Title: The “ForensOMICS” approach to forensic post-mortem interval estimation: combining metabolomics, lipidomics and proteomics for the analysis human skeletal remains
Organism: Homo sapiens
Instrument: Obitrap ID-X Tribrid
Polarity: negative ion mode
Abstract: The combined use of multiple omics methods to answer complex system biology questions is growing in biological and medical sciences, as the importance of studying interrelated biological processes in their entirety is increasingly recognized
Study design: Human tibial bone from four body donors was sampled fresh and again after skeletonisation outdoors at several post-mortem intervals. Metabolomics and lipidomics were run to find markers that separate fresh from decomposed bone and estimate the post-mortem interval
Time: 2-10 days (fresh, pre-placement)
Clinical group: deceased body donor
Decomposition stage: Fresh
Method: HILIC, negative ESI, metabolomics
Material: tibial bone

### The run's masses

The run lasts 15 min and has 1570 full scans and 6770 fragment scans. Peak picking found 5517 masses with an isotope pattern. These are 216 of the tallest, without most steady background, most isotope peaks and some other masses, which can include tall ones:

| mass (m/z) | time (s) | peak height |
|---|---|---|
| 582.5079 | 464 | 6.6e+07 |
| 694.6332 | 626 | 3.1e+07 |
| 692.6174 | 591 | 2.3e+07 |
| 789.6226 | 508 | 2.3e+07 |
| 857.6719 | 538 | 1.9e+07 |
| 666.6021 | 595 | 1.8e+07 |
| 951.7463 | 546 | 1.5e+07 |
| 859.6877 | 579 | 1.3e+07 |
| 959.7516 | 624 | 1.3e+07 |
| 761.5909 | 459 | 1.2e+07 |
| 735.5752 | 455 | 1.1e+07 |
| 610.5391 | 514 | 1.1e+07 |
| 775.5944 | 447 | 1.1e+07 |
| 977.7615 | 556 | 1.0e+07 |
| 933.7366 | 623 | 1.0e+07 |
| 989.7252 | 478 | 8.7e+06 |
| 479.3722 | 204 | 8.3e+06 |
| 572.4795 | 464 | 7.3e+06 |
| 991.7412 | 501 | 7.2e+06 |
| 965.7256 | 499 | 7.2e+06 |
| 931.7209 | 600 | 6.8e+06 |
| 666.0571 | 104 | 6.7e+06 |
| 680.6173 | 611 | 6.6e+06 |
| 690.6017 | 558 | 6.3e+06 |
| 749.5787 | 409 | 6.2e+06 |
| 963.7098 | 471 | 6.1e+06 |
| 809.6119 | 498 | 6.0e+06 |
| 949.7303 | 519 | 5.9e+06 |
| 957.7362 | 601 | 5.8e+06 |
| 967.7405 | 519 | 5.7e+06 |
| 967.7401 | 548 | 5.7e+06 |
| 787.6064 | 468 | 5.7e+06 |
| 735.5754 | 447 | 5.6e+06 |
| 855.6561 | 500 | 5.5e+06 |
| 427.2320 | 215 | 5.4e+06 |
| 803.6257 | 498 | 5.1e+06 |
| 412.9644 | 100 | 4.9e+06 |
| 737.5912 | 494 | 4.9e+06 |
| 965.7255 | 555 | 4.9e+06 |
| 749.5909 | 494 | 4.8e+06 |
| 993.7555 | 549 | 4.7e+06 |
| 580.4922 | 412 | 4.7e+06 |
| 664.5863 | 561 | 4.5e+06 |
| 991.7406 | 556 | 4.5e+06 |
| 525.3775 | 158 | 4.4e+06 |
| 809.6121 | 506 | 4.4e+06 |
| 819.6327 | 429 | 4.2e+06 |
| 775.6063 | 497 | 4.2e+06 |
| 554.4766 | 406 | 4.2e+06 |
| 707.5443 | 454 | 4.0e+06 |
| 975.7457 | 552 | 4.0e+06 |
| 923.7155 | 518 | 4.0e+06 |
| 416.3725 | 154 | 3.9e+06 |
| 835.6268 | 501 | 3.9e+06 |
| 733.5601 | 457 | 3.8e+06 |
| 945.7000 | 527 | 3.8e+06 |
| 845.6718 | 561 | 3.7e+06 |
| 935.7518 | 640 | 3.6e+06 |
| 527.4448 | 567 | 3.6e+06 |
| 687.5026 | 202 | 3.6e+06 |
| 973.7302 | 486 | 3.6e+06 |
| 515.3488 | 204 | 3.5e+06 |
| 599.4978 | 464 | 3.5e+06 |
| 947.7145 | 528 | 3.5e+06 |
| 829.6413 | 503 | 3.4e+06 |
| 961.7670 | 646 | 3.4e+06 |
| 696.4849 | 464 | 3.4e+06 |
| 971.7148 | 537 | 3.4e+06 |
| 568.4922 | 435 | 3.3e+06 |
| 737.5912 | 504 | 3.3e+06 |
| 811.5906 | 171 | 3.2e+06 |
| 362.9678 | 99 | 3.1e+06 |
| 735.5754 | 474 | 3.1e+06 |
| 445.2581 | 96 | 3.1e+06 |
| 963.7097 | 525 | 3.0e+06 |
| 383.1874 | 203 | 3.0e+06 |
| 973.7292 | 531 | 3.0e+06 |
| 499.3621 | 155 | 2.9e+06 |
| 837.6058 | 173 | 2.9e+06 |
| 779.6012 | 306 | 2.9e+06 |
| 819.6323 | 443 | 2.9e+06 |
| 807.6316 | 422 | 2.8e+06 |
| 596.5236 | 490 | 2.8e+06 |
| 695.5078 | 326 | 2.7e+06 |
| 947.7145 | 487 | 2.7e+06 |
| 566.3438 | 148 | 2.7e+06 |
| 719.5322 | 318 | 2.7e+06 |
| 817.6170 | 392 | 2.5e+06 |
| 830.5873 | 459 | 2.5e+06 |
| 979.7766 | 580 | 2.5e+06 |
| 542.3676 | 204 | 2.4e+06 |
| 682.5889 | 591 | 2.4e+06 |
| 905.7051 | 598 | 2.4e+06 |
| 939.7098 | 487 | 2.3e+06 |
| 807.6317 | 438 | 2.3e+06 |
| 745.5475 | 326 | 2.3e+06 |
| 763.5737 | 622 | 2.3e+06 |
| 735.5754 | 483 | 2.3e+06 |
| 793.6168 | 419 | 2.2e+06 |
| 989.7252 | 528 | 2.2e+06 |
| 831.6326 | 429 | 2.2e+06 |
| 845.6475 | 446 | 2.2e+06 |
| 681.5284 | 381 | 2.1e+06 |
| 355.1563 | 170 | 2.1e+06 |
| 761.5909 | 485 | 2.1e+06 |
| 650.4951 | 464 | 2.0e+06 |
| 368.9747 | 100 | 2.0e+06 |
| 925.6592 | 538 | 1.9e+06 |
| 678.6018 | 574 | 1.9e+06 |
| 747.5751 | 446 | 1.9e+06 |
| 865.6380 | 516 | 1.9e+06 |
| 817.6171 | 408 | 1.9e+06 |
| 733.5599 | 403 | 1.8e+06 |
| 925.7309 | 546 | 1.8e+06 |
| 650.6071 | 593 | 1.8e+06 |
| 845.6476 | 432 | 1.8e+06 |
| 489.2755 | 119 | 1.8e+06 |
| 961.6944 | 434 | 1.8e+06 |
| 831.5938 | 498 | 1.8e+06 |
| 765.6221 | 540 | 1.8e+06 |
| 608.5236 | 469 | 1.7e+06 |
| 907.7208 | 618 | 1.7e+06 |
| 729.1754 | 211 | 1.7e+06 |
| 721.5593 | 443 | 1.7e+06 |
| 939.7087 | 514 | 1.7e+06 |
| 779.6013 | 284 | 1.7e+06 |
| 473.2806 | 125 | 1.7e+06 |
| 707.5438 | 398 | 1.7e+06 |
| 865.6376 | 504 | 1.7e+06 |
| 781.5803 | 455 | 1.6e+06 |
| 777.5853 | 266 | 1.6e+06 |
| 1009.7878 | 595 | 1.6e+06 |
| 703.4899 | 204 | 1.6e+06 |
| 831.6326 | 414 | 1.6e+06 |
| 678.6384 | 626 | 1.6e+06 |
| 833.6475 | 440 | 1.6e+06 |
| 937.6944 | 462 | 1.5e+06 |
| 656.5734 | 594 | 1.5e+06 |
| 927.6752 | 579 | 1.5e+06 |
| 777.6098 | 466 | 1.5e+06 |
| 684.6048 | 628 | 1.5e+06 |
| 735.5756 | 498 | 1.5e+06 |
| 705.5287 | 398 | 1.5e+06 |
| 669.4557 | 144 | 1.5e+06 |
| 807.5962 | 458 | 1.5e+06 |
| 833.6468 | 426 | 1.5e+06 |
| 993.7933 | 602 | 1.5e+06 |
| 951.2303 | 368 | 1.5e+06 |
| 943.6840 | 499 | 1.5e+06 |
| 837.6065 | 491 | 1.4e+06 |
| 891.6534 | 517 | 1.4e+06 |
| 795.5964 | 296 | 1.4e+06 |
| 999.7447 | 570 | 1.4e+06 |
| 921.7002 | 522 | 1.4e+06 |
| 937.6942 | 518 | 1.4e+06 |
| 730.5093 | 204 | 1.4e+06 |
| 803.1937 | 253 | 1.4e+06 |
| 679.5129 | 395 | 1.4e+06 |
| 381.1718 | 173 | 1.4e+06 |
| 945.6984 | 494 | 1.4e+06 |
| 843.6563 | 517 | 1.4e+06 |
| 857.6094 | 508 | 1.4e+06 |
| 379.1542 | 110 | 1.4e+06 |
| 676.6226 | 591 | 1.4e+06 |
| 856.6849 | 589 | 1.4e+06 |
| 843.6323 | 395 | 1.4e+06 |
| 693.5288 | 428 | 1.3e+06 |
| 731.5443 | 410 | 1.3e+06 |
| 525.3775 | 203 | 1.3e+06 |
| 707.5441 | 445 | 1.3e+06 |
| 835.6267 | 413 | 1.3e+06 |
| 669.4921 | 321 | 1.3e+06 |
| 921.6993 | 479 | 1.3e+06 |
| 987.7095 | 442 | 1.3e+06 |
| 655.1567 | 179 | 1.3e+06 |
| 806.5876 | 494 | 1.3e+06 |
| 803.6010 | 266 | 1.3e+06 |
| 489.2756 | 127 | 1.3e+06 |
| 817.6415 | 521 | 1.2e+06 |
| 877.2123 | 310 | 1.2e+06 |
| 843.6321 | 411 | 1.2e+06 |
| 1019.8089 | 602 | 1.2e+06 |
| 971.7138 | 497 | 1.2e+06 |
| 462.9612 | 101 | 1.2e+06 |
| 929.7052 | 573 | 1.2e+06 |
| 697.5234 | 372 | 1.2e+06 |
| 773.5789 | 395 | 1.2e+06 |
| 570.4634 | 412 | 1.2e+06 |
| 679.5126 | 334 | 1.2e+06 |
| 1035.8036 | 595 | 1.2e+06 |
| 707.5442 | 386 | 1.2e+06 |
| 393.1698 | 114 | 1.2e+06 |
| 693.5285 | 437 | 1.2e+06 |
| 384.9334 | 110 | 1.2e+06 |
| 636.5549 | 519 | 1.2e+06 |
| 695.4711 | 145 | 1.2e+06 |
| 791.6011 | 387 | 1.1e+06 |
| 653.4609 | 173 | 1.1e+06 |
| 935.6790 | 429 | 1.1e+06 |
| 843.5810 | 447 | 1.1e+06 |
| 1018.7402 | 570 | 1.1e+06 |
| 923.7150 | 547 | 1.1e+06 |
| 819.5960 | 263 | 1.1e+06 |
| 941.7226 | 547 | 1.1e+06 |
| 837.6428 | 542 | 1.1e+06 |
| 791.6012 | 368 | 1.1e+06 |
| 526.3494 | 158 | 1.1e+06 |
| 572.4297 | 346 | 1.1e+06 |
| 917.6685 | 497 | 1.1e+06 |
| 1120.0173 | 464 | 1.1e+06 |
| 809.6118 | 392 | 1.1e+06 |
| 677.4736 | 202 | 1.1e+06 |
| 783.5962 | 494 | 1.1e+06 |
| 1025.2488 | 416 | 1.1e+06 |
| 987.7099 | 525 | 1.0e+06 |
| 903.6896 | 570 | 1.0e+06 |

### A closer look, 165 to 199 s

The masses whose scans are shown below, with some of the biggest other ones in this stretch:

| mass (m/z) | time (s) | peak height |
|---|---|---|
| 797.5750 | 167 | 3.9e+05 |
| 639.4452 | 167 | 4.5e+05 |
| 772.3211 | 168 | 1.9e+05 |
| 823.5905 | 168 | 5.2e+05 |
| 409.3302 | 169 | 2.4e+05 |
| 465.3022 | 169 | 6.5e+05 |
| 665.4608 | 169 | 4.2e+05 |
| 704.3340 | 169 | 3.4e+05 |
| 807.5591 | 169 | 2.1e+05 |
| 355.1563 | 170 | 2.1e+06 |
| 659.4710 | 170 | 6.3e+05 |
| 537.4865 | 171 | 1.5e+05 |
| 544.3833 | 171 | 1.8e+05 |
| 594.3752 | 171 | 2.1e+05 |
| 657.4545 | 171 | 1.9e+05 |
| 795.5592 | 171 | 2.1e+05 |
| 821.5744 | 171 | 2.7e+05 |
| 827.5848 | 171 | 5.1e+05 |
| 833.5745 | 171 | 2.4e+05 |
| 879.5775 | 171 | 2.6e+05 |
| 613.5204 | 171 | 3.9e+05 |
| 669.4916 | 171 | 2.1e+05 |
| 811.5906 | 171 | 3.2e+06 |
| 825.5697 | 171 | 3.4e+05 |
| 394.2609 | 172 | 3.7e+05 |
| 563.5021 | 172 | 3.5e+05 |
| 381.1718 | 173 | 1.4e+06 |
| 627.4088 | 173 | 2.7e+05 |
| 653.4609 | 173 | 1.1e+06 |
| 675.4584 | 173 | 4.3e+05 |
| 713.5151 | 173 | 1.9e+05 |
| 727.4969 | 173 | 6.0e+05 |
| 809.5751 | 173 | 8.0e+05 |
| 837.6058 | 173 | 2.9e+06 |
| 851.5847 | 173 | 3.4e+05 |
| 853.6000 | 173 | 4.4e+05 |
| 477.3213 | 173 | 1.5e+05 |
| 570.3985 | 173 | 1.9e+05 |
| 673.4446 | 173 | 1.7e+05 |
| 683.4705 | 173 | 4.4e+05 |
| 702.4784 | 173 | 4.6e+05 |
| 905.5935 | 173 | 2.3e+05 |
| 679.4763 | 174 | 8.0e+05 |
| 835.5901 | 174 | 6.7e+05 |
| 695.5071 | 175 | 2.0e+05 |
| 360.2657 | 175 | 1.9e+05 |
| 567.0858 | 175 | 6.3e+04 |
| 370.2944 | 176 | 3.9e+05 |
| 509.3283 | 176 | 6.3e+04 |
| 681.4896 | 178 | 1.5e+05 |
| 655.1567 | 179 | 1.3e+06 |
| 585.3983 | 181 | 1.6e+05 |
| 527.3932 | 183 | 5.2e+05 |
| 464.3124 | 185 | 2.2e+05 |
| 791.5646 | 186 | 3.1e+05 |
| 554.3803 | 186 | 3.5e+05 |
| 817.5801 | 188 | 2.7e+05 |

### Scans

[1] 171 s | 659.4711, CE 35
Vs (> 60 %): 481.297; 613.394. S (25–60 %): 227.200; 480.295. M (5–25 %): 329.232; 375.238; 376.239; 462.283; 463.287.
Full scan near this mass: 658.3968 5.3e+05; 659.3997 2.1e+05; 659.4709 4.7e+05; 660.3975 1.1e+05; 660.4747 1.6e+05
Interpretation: Best ion formula, uncertain: C36H67O10-. (p = 0.58).
Fragment ions:
227.200 = C14H27O2-
329.232 = C18H33O5-
375.238 = C19H35O7-
463.287 = C23H43O9-
481.297 = C23H45O10-

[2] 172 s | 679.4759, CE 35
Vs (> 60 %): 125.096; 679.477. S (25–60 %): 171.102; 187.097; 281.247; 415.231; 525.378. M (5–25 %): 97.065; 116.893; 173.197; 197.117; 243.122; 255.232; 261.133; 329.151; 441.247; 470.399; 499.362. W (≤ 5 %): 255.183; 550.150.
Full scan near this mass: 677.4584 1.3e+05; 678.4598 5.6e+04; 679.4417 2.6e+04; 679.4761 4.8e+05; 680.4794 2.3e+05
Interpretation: Best ion formula, uncertain: C39H67O9-.
Fragment ions:
97.065 = C6H9O-
125.096 = C8H13O-
171.102 = C9H15O3-
187.097 = C9H15O4-
197.117 = C11H17O3-
243.122 = C12H19O5-
255.232 = C16H31O2-
261.133 = C12H21O6-
281.247 = C18H33O2-
329.151 = C23H21O2-
415.231 = C21H35O8-
441.247 = C23H37O8-
499.362 = C28H51O7-
525.378 = C30H53O7-
679.477 = C39H67O9- (precursor)

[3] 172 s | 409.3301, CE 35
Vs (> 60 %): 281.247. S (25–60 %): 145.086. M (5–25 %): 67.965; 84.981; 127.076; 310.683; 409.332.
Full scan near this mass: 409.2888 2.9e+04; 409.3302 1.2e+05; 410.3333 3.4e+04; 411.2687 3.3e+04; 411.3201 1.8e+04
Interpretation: C25H45O4-; most likely C25H46O4 as [M-H]-. No structure assigned. (p = 0.99).
Fragment ions:
127.076 = C7H11O2-
145.086 = C7H13O3-
281.247 = C18H33O2-
409.332 = C25H45O4- (precursor)

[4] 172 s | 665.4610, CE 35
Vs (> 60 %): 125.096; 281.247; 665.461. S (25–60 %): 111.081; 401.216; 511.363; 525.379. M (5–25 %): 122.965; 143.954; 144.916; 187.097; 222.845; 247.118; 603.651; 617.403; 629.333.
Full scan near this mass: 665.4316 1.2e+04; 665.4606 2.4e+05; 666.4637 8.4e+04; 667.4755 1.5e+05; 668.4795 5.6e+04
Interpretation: Best ion formula, uncertain: C38H65O9-.
Fragment ions:
111.081 = C7H11O-
125.096 = C8H13O-
187.097 = C9H15O4-
247.118 = C11H19O6-
281.247 = C18H33O2-
401.216 = C20H33O8-
511.363 = C29H51O7-
525.379 = C30H53O7-
617.403 = C36H57O8-
665.461 = C38H65O9- (precursor)

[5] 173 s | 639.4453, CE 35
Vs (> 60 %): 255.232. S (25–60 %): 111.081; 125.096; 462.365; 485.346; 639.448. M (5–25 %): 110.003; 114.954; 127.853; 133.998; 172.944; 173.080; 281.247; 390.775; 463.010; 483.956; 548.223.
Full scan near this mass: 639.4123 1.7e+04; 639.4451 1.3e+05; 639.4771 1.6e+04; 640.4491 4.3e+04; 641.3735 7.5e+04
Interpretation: Best ion formula, uncertain: C36H63O9-.
Fragment ions:
111.081 = C7H11O-
125.096 = C8H13O-
173.080 = C8H13O4-
255.232 = C16H31O2-
281.247 = C18H33O2-
485.346 = C27H49O7-
639.448 = C36H63O9- (precursor)

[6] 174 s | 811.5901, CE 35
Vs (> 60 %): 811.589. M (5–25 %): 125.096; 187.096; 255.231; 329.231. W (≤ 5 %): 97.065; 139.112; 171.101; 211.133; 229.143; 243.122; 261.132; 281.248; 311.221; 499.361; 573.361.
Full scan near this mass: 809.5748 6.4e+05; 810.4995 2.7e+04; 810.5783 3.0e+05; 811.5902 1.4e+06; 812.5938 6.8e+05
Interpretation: C46H83O11-; most likely C46H84O11 as [M-H]-. No structure assigned. (p = 0.85).
Fragment ions:
97.065 = C6H9O-
125.096 = C8H13O-
139.112 = C9H15O-
171.101 = C9H15O3-
187.096 = C9H15O4-
211.133 = C12H19O3-
229.143 = C12H21O4-
243.122 = C12H19O5-
255.231 = C16H31O2-
261.132 = C12H21O6-
281.248 = C18H33O2-
311.221 = C18H31O4-
329.231 = C18H33O5-
499.361 = C28H51O7-
573.361 = C30H53O10-
811.589 = C46H83O11- (precursor)

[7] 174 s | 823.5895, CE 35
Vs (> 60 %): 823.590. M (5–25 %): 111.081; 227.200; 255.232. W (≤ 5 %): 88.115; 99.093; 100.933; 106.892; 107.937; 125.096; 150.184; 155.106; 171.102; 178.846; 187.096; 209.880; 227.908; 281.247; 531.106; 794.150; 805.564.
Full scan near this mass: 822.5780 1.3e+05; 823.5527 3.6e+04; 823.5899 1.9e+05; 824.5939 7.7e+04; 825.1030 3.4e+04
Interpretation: C47H83O11-; most likely C47H84O11 as [M-H]-. No structure assigned. This scan alone may not settle the call. (p = 0.78).
Fragment ions:
111.081 = C7H11O-
125.096 = C8H13O-
155.106 = C9H15O2-
171.102 = C9H15O3-
187.096 = C9H15O4-
227.200 = C14H27O2-
255.232 = C16H31O2-
281.247 = C18H33O2-
823.590 = C47H83O11- (precursor)

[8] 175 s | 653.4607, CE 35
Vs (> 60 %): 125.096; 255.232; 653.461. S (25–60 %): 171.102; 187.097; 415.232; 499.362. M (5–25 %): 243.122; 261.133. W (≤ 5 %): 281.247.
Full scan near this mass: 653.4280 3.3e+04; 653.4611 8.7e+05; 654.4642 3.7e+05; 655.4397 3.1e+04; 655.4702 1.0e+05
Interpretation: Best ion formula, uncertain: C37H65O9-.
Fragment ions:
125.096 = C8H13O-
171.102 = C9H15O3-
187.097 = C9H15O4-
243.122 = C12H19O5-
255.232 = C16H31O2-
261.133 = C12H21O6-
281.247 = C18H33O2-
415.232 = C21H35O8-
499.362 = C28H51O7-
653.461 = C37H65O9- (precursor)

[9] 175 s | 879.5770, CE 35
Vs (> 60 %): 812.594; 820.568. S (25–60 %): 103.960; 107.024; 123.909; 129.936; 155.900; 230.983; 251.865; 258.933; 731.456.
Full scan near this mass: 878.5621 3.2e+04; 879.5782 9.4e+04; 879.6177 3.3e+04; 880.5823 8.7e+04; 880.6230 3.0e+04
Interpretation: Elutes with scan 6, and together they fit one molecule, C46H84O11, as [M-H]- there and [M-H+HCOONa]- here. So this ion is probably C47H84NaO13-.

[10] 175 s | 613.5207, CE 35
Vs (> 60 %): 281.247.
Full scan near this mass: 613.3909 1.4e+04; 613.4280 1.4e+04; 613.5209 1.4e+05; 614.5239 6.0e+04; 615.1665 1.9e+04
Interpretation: Best ion formula, uncertain: C40H69O4-. (p = 0.65).
Fragment ions:
281.247 = C18H33O2-

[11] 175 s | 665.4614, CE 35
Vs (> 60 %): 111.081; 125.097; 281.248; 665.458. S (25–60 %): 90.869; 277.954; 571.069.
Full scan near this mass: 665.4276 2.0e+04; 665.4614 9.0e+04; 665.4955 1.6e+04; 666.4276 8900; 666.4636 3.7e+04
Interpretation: Best ion formula, uncertain: C38H65O9-.
Fragment ions:
111.081 = C7H11O-
125.097 = C8H13O-
281.248 = C18H33O2-
665.458 = C38H65O9- (precursor)

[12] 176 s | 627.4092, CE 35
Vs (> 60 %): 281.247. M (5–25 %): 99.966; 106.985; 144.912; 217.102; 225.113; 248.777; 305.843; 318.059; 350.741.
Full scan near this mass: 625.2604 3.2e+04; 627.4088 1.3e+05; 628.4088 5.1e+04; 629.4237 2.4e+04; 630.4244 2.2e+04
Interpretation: C34H59O10-; most likely C33H58O8 as [M+HCOO]-. No structure assigned. This scan alone may not settle the call. (p = 0.89).
Fragment ions:
217.102 = C17H13-
225.113 = C12H17O4-
281.247 = C18H33O2-

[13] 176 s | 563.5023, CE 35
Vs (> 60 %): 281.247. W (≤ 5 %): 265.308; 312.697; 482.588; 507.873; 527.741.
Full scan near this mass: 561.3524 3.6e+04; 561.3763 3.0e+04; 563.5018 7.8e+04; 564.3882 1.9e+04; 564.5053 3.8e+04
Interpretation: Best ion formula, uncertain: C36H67O4-. (p = 0.69).
Fragment ions:
281.247 = C18H33O2-

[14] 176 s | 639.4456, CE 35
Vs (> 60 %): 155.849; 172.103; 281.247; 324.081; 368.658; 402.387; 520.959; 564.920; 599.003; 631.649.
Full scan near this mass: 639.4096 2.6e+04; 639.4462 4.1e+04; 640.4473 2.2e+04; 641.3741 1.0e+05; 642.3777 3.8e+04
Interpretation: Composition C36H63O9-; not identified further. This scan alone may not settle the call. Much of the strong signal is not assigned to this ion.

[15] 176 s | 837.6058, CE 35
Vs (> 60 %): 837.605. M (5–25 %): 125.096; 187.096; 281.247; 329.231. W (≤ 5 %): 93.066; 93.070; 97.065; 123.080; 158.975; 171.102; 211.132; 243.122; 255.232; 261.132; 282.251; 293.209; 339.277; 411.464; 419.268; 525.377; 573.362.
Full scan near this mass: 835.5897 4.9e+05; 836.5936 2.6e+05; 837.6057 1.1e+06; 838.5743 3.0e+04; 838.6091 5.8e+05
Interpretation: C48H85O11-; most likely C48H86O11 as [M-H]-. No structure assigned. (p = 0.81).
Fragment ions:
93.070 = C7H9-
97.065 = C6H9O-
123.080 = C8H11O-
125.096 = C8H13O-
171.102 = C9H15O3-
187.096 = C9H15O4-
211.132 = C12H19O3-
243.122 = C12H19O5-
255.232 = C16H31O2-
261.132 = C12H21O6-
281.247 = C18H33O2-
293.209 = C18H29O3-
329.231 = C18H33O5-
525.377 = C30H53O7-
573.362 = C30H53O10-
837.605 = C48H85O11- (precursor)

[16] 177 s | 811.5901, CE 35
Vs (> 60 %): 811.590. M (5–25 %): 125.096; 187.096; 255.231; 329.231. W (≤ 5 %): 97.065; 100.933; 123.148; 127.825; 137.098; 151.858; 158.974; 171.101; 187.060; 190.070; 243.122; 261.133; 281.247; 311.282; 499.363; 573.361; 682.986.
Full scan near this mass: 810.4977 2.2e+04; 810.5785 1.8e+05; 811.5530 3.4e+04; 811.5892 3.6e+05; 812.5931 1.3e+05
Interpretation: C46H83O11-; most likely C46H84O11 as [M-H]-. No structure assigned. (p = 0.82).
Fragment ions:
97.065 = C6H9O-
125.096 = C8H13O-
171.101 = C9H15O3-
187.060 = C8H11O5-
187.096 = C9H15O4-
243.122 = C12H19O5-
255.231 = C16H31O2-
261.133 = C12H21O6-
281.247 = C18H33O2-
329.231 = C18H33O5-
499.363 = C28H51O7-
573.361 = C30H53O10-
811.590 = C46H83O11- (precursor)

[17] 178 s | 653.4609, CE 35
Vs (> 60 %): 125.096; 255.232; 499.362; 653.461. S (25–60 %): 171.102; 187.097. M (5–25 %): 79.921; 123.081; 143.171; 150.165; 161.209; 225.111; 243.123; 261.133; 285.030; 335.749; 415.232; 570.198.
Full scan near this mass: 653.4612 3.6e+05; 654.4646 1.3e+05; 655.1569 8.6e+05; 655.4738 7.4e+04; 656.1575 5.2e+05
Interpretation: Best ion formula, uncertain: C37H65O9-.
Fragment ions:
123.081 = C8H11O-
125.096 = C8H13O-
171.102 = C9H15O3-
187.097 = C9H15O4-
225.111 = C12H17O4-
243.123 = C12H19O5-
255.232 = C16H31O2-
261.133 = C12H21O6-
415.232 = C21H35O8-
499.362 = C28H51O7-
653.461 = C37H65O9- (precursor)

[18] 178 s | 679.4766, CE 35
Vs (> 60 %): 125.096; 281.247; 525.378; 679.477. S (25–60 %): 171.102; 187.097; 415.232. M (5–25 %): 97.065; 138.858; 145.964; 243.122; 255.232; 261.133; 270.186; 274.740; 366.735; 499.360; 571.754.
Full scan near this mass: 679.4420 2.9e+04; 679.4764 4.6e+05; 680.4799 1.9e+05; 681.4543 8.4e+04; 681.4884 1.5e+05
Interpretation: Best ion formula, uncertain: C39H67O9-.
Fragment ions:
97.065 = C6H9O-
125.096 = C8H13O-
171.102 = C9H15O3-
187.097 = C9H15O4-
243.122 = C12H19O5-
255.232 = C16H31O2-
261.133 = C12H21O6-
281.247 = C18H33O2-
415.232 = C21H35O8-
499.360 = C28H51O7-
525.378 = C30H53O7-
679.477 = C39H67O9- (precursor)

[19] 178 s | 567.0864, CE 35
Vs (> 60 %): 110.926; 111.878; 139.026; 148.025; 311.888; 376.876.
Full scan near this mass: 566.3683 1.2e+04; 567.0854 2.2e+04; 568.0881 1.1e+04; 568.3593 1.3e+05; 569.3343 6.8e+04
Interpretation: Reads as inorganic or metal-containing ion. (p = 0.65)

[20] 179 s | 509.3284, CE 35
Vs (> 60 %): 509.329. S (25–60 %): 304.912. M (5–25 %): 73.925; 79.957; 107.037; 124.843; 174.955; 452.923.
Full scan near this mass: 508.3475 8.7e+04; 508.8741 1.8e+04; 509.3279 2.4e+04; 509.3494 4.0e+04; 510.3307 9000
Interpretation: Best ion formula, uncertain: C29H49O5S-. This scan alone may not settle the call. The spectrum may be mixed.

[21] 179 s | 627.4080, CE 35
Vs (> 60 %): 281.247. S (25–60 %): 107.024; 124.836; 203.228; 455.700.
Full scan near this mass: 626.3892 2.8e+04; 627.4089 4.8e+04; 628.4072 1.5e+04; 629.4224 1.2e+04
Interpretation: Composition C34H59O10-; not identified further. This scan alone may not settle the call. Much of the strong signal is not assigned to this ion.

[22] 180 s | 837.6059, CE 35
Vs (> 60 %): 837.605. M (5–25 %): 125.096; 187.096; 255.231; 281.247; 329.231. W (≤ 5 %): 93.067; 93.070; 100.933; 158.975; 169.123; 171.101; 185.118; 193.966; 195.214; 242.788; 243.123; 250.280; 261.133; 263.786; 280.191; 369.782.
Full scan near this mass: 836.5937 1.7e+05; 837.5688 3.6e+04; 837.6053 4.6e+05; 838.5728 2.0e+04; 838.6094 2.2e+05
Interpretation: C48H85O11-; most likely C48H86O11 as [M-H]-. No structure assigned. (p = 0.77).
Fragment ions:
93.070 = C7H9-
125.096 = C8H13O-
169.123 = C10H17O2-
171.101 = C9H15O3-
185.118 = C10H17O3-
187.096 = C9H15O4-
243.123 = C12H19O5-
255.231 = C16H31O2-
261.133 = C12H21O6-
281.247 = C18H33O2-
329.231 = C18H33O5-
837.605 = C48H85O11- (precursor)

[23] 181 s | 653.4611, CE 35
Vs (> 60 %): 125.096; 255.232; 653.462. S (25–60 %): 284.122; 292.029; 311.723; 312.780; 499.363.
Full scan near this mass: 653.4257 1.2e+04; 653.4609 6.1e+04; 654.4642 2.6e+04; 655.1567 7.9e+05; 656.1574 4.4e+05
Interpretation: Best ion formula, uncertain: C37H65O9-.
Fragment ions:
125.096 = C8H13O-
255.232 = C16H31O2-
499.363 = C28H51O7-
653.462 = C37H65O9- (precursor)

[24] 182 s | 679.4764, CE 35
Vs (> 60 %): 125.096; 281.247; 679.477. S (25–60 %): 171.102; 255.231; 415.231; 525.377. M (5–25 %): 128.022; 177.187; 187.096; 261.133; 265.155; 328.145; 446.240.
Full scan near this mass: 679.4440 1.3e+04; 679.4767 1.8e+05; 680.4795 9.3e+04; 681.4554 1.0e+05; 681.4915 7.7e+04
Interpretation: Best ion formula, uncertain: C39H67O9-.
Fragment ions:
125.096 = C8H13O-
171.102 = C9H15O3-
187.096 = C9H15O4-
255.231 = C16H31O2-
261.133 = C12H21O6-
281.247 = C18H33O2-
415.231 = C21H35O8-
525.377 = C30H53O7-
679.477 = C39H67O9- (precursor)

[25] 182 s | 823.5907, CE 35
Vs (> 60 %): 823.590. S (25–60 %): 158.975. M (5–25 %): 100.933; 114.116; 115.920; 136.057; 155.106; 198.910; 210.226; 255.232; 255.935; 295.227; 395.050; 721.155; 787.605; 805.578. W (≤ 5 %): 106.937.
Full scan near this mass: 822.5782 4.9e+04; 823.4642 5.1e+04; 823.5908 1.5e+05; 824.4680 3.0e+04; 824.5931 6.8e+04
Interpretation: Best ion formula, uncertain: C47H83O11-. This scan alone may not settle the call.

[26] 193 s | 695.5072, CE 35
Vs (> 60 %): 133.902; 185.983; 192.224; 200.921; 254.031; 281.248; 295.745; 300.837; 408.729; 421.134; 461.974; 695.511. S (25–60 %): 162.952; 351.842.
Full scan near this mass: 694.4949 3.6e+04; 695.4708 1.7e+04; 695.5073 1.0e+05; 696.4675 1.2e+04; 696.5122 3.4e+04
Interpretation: Reads as inorganic or metal-containing ion. (p = 0.65)

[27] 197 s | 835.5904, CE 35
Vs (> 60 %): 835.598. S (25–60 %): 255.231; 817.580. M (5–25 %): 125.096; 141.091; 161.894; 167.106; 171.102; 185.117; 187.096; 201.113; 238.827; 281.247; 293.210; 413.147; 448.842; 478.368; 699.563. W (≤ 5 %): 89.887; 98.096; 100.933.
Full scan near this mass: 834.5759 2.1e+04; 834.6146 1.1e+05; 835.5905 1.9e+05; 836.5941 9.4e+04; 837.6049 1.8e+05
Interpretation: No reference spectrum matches. No confident formula. Mass differences fit H2O to 817.580.

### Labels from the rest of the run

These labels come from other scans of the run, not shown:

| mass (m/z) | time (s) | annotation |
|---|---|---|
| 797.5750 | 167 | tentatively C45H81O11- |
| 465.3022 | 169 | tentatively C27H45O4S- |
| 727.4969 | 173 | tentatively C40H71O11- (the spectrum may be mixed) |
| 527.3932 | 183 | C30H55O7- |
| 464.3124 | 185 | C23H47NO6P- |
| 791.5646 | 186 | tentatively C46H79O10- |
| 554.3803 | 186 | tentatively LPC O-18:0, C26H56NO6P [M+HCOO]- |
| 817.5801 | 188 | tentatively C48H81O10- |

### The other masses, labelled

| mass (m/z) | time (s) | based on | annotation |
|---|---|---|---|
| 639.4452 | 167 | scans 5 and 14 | tentatively C36H63O9- |
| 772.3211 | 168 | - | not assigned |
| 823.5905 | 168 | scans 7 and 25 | probably C47H84O11 [M-H]- |
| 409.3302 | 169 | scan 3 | probably C25H46O4 [M-H]- |
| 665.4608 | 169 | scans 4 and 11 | tentatively C38H65O9- |
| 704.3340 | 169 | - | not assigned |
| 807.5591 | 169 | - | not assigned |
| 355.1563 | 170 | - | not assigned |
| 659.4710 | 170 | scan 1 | tentatively C36H67O10- |
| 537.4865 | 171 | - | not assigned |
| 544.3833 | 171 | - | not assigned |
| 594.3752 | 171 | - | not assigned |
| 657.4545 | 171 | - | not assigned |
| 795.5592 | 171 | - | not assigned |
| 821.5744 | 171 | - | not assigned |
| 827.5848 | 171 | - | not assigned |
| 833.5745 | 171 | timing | probably [M+Na-2H]- of the molecule that gives 811.5906 (C46H84O11) |
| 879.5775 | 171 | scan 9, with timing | probably [M-H+HCOONa]- of the molecule that gives 811.5906 (C46H84O11) |
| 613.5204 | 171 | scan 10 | tentatively C40H69O4- |
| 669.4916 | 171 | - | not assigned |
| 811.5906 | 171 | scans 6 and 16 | probably C46H84O11 [M-H]- |
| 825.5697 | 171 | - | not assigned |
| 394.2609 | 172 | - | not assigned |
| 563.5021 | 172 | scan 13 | tentatively C36H67O4- |
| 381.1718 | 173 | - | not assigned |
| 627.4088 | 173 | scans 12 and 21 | probably C33H58O8 [M+HCOO]- |
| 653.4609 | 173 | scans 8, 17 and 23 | tentatively C37H65O9- |
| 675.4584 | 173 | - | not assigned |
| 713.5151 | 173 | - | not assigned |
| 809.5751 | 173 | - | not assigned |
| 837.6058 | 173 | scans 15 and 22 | probably C48H86O11 [M-H]- |
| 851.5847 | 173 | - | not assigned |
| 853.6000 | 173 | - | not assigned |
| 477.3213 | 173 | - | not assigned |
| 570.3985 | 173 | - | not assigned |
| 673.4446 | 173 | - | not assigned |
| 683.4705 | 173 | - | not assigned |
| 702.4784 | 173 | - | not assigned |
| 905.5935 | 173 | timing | probably [M-H+HCOONa]- of the molecule that gives 837.6058 (C48H86O11) |
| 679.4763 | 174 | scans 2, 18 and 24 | tentatively C39H67O9- |
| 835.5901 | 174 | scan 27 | not assigned |
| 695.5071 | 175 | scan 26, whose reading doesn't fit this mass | not assigned |
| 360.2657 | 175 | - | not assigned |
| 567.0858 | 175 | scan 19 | probably an inorganic or metal-containing ion |
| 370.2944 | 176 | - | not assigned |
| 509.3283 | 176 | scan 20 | tentatively C29H49O5S- (the spectrum may be mixed) |
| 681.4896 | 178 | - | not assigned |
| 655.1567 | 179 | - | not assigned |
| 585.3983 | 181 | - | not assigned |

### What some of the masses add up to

- At 171 s, 3 masses probably come from one molecule, C46H84O11: 811.5906 [M-H]-, 833.5745 [M+Na-2H]- and 879.5775 [M-H+HCOONa]-.
- At 173 s, 2 masses probably come from one molecule, C48H86O11: 837.6058 [M-H]- and 905.5935 [M-H+HCOONa]-.